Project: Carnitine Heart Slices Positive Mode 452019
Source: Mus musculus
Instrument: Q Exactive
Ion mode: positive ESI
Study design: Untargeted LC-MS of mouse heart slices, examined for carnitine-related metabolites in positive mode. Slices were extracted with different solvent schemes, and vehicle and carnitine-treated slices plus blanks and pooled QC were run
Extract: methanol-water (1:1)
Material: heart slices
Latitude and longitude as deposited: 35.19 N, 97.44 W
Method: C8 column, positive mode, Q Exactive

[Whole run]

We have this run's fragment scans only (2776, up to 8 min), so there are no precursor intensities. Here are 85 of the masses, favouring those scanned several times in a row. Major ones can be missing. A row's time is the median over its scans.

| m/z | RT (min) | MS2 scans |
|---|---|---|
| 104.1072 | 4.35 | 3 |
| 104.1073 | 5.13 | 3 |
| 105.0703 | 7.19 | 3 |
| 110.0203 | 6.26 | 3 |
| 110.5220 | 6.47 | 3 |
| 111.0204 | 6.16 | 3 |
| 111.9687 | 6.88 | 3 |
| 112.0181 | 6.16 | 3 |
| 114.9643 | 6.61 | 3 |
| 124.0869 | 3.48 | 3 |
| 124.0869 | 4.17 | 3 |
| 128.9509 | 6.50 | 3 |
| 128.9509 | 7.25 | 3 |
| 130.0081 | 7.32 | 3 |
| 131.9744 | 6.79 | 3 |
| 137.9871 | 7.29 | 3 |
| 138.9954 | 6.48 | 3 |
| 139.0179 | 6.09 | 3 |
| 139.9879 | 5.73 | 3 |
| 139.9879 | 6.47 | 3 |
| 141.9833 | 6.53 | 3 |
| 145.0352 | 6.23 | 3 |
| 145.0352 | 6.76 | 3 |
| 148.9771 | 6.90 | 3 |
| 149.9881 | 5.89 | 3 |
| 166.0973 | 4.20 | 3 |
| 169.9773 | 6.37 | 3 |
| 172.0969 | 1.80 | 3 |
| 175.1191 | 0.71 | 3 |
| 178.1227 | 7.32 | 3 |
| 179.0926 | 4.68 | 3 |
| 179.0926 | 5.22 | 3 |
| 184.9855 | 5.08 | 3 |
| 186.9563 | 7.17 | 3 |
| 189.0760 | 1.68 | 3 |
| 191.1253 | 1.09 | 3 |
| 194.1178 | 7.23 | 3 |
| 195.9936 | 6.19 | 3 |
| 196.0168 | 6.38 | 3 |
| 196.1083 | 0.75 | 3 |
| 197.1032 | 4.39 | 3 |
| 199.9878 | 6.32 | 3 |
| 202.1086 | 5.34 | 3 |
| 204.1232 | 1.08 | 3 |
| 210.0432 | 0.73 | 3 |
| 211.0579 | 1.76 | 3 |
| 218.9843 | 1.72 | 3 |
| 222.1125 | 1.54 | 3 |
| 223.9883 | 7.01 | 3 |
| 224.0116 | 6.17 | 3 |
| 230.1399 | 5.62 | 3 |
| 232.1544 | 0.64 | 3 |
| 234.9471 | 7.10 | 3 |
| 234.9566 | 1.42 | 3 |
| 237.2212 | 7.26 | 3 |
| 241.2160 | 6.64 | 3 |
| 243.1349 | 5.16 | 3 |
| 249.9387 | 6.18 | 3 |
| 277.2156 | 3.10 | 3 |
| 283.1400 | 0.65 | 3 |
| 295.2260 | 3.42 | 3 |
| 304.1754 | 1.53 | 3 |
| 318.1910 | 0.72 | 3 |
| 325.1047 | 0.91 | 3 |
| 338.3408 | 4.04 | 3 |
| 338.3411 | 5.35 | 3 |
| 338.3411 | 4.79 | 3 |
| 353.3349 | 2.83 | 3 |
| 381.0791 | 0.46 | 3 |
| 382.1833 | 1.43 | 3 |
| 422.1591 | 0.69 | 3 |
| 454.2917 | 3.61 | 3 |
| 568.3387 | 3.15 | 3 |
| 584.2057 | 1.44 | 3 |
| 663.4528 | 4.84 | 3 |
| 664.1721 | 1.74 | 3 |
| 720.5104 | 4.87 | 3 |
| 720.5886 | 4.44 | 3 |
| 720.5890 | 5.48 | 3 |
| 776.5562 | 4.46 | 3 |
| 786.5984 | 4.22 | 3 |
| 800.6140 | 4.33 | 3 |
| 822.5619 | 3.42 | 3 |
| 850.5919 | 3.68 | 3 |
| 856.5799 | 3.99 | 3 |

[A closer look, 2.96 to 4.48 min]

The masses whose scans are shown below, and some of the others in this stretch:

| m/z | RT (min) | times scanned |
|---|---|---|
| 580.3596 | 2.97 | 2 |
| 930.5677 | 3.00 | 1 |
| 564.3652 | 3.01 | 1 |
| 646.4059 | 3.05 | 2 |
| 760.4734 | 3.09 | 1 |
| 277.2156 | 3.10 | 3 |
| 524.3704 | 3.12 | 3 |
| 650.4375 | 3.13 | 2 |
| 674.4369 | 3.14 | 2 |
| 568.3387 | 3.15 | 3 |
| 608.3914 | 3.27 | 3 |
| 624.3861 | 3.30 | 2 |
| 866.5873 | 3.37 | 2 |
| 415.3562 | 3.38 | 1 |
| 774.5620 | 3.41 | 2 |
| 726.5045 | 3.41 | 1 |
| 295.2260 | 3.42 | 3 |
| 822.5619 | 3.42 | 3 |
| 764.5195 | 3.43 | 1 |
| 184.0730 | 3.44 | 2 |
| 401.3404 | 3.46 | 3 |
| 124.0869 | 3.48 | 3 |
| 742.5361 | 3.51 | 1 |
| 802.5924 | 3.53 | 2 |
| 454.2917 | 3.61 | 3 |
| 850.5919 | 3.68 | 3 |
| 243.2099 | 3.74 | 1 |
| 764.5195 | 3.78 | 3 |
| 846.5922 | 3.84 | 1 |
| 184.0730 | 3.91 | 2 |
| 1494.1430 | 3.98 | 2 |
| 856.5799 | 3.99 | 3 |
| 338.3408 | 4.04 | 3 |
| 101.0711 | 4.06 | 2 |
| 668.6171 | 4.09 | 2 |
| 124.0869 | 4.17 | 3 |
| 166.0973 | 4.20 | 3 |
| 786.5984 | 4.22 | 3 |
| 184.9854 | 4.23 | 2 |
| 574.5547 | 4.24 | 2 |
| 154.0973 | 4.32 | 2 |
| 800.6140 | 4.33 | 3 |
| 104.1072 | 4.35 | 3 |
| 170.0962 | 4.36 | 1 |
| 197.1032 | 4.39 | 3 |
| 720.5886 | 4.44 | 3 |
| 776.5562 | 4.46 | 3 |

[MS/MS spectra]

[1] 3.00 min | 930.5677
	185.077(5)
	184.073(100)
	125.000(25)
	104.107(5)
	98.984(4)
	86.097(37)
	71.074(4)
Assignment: By mass alone: 104.107 C5H14NO+, 86.097 C5H12N+.

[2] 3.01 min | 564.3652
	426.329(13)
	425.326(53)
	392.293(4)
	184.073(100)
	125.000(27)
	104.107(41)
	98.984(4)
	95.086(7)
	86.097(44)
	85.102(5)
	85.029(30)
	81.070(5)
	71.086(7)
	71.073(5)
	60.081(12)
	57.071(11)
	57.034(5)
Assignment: Best ion formula, uncertain: C26H56NNaO8P+. Another ion of the same compound would help confirm this. Confidence 0.68.
Assigned peaks:
  392.293: C20H43NO4P+
  104.107: C5H14NO+
  95.086: C7H11+
  86.097: C5H12N+
  85.102: C6H13+
  85.029: C4H5O2+
  81.070: C6H9+
  71.086: C5H11+
  60.081: C3H10N+
  57.071: C4H9+
  57.034: C3H5O+

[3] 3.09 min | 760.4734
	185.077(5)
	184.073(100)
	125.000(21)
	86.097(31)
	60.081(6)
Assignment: By mass alone: 86.097 C5H12N+, 60.081 C3H10N+.

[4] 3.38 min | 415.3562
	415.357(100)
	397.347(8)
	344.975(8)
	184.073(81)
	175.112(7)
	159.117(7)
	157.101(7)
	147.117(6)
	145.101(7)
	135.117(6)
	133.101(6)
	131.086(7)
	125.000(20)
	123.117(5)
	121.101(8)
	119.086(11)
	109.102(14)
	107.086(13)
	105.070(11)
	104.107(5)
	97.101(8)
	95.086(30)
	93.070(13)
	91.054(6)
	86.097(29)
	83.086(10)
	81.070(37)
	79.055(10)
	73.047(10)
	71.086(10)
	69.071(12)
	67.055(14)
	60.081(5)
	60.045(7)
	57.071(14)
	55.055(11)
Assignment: Mass differences fit H2O to 397.347. By mass alone: 159.117 C12H15+, 157.101 C12H13+, 147.117 C11H15+, 145.101 C11H13+, 135.117 C10H15+, 133.101 C10H13+, 131.086 C10H11+, 123.117 C9H15+, 121.101 C9H13+, 119.086 C9H11+, 109.102 C8H13+, 107.086 C8H11+, 105.070 C8H9+, 104.107 C5H14NO+, 97.101 C7H13+, 95.086 C7H11+, 93.070 C7H9+, 86.097 C5H12N+, 83.086 C6H11+, 81.070 C6H9+, 79.055 C6H7+, 71.086 C5H11+, 69.071 C5H9+, 67.055 C5H7+, 60.081 C3H10N+, 60.045 C2H6NO+, 57.071 C4H9+, 55.055 C4H7+.

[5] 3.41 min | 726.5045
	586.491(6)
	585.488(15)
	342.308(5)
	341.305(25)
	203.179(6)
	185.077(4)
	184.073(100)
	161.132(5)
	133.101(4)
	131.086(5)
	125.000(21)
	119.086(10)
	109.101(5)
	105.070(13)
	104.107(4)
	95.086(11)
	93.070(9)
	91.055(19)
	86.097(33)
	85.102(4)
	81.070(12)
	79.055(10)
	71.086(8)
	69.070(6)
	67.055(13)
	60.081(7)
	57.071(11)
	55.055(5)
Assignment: Ion formula C40H73NO8P+; adduct and structure open. Confidence 0.92.
Assigned peaks:
  585.488: C38H65O4+
  341.305: C21H41O3+
  203.179: C15H23+
  161.132: C12H17+
  133.101: C10H13+
  131.086: C10H11+
  125.000: C2H6O4P+
  119.086: C9H11+
  109.101: C8H13+
  105.070: C8H9+
  104.107: C5H14NO+
  95.086: C7H11+
  93.070: C7H9+
  91.055: C7H7+
  86.097: C5H12N+
  85.102: C6H13+
  81.070: C6H9+
  79.055: C6H7+
  71.086: C5H11+
  69.070: C5H9+
  67.055: C5H7+
  60.081: C3H10N+
  57.071: C4H9+
  55.055: C4H7+

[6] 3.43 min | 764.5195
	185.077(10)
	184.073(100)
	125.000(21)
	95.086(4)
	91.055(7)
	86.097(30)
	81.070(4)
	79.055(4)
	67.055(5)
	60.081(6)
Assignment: Ion formula C41H76NNaO8P+; adduct and structure open. Confidence 0.91. Likely class: Glycerophospholipids. Another ion of the same compound would help confirm this.
Assigned peaks:
  95.086: C7H11+
  91.055: C7H7+
  86.097: C5H12N+
  81.070: C6H9+
  79.055: C6H7+
  67.055: C5H7+
  60.081: C3H10N+

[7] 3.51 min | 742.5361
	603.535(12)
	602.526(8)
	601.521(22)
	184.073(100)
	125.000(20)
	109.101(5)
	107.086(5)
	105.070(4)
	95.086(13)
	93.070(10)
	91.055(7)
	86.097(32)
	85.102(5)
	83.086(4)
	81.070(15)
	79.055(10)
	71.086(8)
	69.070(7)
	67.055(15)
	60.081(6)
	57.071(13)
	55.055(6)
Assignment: Ion formula C41H77NO8P+; adduct and structure open. Confidence 1.00. Likely class: Glycerophospholipids.
Assigned peaks:
  603.535: C39H71O4+
  601.521: C39H69O4+
  125.000: C2H6O4P+
  109.101: C8H13+
  107.086: C8H11+
  105.070: C8H9+
  95.086: C7H11+
  93.070: C7H9+
  91.055: C7H7+
  86.097: C5H12N+
  85.102: C6H13+
  83.086: C6H11+
  81.070: C6H9+
  79.055: C6H7+
  71.086: C5H11+
  69.070: C5H9+
  67.055: C5H7+
  60.081: C3H10N+
  57.071: C4H9+
  55.055: C4H7+

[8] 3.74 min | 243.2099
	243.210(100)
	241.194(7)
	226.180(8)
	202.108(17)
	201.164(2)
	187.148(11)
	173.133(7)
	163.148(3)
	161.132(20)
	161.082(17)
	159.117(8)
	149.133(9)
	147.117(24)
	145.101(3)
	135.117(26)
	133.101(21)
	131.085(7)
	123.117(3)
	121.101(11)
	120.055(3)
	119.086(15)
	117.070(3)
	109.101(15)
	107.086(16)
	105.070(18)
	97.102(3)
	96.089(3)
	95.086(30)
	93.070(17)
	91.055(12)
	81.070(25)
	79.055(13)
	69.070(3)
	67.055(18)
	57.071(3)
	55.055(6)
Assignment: Ion formula C18H27+; adduct and structure open. Confidence 1.00.
Assigned peaks:
  243.210: C18H27+ precursor
  201.164: C15H21+
  187.148: C14H19+
  173.133: C13H17+
  163.148: C12H19+
  161.132: C12H17+
  159.117: C12H15+
  149.133: C11H17+
  147.117: C11H15+
  145.101: C11H13+
  135.117: C10H15+
  133.101: C10H13+
  131.085: C10H11+
  123.117: C9H15+
  121.101: C9H13+
  119.086: C9H11+
  117.070: C9H9+
  109.101: C8H13+
  107.086: C8H11+
  105.070: C8H9+
  97.102: C7H13+
  95.086: C7H11+
  93.070: C7H9+
  91.055: C7H7+
  81.070: C6H9+
  79.055: C6H7+
  69.070: C5H9+
  67.055: C5H7+
  57.071: C4H9+
  55.055: C4H7+

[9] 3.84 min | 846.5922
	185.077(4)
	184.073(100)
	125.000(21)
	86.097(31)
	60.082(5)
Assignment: Ion formula C47H86NNaO8P+; adduct and structure open. Confidence 0.92. Likely class: Glycerophospholipids.
Assigned peaks:
  86.097: C5H12N+
  60.082: C3H10N+

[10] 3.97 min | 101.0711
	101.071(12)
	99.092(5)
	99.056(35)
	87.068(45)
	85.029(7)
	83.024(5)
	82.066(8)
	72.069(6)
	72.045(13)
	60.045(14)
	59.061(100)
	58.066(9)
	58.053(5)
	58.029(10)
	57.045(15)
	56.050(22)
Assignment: Likely formula C4H8N2O ([M+H]+, ion C4H9N2O+). Confidence 0.82.
Assigned peaks:
  101.071: C4H9N2O+ precursor
  72.045: C3H6NO+
  60.045: C2H6NO+
  59.061: C2H7N2+
  58.066: C3H8N+
  58.029: C2H4NO+
  57.045: C2H5N2+
  56.050: C3H6N+

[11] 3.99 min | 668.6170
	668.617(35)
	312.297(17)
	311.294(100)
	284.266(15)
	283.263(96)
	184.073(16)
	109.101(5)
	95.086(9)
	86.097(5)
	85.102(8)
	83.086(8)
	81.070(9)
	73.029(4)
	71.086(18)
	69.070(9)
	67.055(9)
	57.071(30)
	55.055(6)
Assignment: Best ion formula, uncertain: C41H82NO5+.
Assigned peaks:
  668.617: C41H82NO5+ precursor
  311.294: C20H39O2+
  283.263: C18H35O2+
  109.101: C8H13+
  95.086: C7H11+
  85.102: C6H13+
  83.086: C6H11+
  81.070: C6H9+
  73.029: C3H5O2+
  71.086: C5H11+
  69.070: C5H9+
  67.055: C5H7+
  57.071: C4H9+
  55.055: C4H7+

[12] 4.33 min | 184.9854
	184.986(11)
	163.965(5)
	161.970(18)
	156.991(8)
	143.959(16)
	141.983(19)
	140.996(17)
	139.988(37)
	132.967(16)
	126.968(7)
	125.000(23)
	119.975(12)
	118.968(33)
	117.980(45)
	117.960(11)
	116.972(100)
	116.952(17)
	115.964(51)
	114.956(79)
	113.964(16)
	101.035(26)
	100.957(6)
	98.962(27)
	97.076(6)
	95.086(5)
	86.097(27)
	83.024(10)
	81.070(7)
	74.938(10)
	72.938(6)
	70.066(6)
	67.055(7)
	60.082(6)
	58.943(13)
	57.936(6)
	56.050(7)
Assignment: Likely inorganic or metal-containing ion. Confidence 0.80.

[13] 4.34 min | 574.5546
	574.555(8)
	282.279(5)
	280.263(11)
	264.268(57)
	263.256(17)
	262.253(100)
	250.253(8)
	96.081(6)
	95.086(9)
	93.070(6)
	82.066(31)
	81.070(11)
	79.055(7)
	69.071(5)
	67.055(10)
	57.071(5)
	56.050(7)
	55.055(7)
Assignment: Cer 38:2;O2, C38H73NO3, [M+H-H2O]+; ceramide by its class-specific fragments.
Assigned peaks:
  574.555: C38H72NO2+ precursor
  282.279: C18H36NO+
  280.263: C18H34NO+
  264.268: C18H34N+
  262.253: C18H32N+
  250.253: C17H32N+
  96.081: C6H10N+
  95.086: C7H11+
  93.070: C7H9+
  82.066: C5H8N+
  81.070: C6H9+
  79.055: C6H7+
  69.071: C5H9+
  67.055: C5H7+
  57.071: C4H9+
  56.050: C3H6N+
  55.055: C4H7+

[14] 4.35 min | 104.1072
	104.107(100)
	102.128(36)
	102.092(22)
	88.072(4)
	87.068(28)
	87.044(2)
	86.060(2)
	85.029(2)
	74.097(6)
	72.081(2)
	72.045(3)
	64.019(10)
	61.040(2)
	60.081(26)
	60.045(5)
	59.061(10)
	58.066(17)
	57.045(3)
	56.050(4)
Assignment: Best ion formula, uncertain: C5H14NO+. May be an in-source fragment.

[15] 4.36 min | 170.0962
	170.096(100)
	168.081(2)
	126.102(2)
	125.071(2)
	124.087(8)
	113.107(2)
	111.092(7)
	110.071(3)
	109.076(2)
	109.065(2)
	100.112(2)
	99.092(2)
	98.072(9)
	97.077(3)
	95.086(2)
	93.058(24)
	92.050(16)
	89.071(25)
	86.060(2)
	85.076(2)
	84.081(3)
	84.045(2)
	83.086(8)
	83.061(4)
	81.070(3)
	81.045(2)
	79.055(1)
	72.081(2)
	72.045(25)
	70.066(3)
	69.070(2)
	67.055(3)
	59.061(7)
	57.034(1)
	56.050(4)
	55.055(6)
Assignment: Ion formula C12H12N+; adduct and structure open.

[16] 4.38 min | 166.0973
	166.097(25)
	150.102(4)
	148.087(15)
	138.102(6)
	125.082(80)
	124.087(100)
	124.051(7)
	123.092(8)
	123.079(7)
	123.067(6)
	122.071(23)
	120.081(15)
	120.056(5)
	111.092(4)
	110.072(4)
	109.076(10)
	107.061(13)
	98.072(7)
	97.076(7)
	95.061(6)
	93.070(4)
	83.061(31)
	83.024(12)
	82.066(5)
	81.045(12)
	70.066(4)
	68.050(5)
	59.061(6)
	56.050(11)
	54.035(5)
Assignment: Likely formula C8H11N3O ([M+H]+, ion C8H12N3O+). Confidence 0.84.
Chance of each structure for C8H11N3O [M+H]+:
  N-(2,5-dimethylpyrimidin-4-yl)acetamide, CC(=O)Nc1nc(C)ncc1C (in silico): 0.09
  CC(=O)Nc1cnc(C)nc1C (in silico): 0.04
  CC(=O)Nc1nc(C)cnc1C (in silico): 0.04
  none of these: 0.83
Assigned peaks:
  166.097: C8H12N3O+ precursor
  148.087: C8H10N3+
  138.102: C7H12N3+
  124.087: C6H10N3+
  124.051: C5H6N3O+
  123.092: C7H11N2+
  122.071: C6H8N3+
  120.056: C6H6N3+
  111.092: C6H11N2+
  110.072: C5H8N3+
  109.076: C6H9N2+
  107.061: C6H7N2+
  98.072: C4H8N3+
  97.076: C5H9N2+
  95.061: C5H7N2+
  93.070: C7H9+
  83.061: C4H7N2+
  83.024: C3H3N2O+
  82.066: C5H8N+
  81.045: C4H5N2+
  70.066: C4H8N+
  68.050: C4H6N+
  59.061: C2H7N2+
  56.050: C3H6N+
  54.035: C3H4N+

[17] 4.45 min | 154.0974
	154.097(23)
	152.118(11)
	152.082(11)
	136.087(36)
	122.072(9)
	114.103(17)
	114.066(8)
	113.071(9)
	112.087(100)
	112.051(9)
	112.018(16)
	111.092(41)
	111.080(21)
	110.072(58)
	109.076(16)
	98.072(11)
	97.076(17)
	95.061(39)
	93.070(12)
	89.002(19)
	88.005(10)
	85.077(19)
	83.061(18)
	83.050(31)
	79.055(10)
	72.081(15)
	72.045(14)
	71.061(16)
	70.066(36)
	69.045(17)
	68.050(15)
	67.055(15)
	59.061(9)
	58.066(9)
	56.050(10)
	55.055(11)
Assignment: [M+H]+ of C7H11N3O; best candidate, uncertain: N-Acetylhistamine, CC(=O)NCCc1c[nH]cn1. Confidence 0.58.
Chance of each structure for C7H11N3O [M+H]+:
  N-Acetylhistamine, CC(=O)NCCc1c[nH]cn1: 0.58
  none of these: 0.42
Assigned peaks:
  154.097: C7H12N3O+ precursor
  136.087: C7H10N3+
  122.072: C6H8N3+
  114.066: C4H8N3O+
  113.071: C5H9N2O+
  112.087: C5H10N3+
  112.051: C4H6N3O+
  111.092: C6H11N2+
  110.072: C5H8N3+
  109.076: C6H9N2+
  98.072: C4H8N3+
  97.076: C5H9N2+
  95.061: C5H7N2+
  85.077: C4H9N2+
  83.061: C4H7N2+
  83.050: C5H7O+
  79.055: C6H7+
  72.081: C4H10N+
  72.045: C3H6NO+
  71.061: C3H7N2+
  70.066: C4H8N+
  69.045: C3H5N2+
  68.050: C4H6N+
  67.055: C5H7+
  59.061: C2H7N2+
  58.066: C3H8N+
  56.050: C3H6N+
  55.055: C4H7+

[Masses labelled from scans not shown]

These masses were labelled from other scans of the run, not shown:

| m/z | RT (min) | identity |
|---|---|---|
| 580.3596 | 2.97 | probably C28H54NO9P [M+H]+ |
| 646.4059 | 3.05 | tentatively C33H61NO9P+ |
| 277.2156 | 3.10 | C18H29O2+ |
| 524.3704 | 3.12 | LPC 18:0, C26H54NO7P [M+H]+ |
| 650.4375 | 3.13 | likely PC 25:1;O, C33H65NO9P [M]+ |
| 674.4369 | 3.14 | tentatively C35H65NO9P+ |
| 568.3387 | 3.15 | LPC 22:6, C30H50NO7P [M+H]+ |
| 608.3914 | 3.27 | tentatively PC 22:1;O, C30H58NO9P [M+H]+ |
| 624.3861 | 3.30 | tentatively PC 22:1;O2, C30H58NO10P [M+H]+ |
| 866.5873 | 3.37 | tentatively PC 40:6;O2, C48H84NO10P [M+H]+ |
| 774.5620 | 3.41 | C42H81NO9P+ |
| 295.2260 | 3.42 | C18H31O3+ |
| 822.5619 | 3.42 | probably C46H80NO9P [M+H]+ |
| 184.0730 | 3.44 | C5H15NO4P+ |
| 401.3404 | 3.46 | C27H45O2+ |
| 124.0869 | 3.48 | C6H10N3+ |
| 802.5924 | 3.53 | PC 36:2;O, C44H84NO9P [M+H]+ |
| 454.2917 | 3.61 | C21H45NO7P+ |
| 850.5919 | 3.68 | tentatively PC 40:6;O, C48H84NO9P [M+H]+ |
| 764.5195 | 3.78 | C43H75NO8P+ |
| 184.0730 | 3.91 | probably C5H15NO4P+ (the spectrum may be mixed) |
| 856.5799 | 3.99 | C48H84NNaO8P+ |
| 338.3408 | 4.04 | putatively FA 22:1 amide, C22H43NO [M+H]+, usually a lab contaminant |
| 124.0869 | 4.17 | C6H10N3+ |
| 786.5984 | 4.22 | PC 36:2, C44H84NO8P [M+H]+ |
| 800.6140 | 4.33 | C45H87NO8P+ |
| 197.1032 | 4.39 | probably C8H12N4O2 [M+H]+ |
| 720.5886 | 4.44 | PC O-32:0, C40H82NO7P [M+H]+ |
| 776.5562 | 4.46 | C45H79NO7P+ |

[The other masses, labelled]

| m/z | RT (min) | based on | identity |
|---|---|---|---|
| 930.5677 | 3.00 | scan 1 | unknown |
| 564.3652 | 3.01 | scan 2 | tentatively C26H56NNaO8P+ |
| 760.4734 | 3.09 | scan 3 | unknown |
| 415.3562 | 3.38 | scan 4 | unknown |
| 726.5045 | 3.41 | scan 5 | C40H73NO8P+ |
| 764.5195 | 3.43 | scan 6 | probably C41H76NNaO8P+ |
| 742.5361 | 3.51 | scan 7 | C41H77NO8P+ |
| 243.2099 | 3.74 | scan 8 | C18H27+ |
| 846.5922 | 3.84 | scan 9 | C47H86NNaO8P+ |
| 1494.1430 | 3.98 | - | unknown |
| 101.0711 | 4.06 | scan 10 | probably C4H8N2O [M+H]+ |
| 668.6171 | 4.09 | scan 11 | tentatively C41H82NO5+ |
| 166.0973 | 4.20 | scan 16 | probably C8H11N3O [M+H]+ |
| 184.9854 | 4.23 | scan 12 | probably an inorganic or metal-containing ion |
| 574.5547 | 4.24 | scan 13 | Cer 38:2;O2, C38H73NO3 [M+H-H2O]+ |
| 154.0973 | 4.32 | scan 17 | tentatively N-Acetylhistamine, C7H11N3O [M+H]+ |
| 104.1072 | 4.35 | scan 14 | tentatively C5H14NO+ |
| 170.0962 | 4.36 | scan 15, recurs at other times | probably C12H12N+ (perhaps background, or a peak's tail) |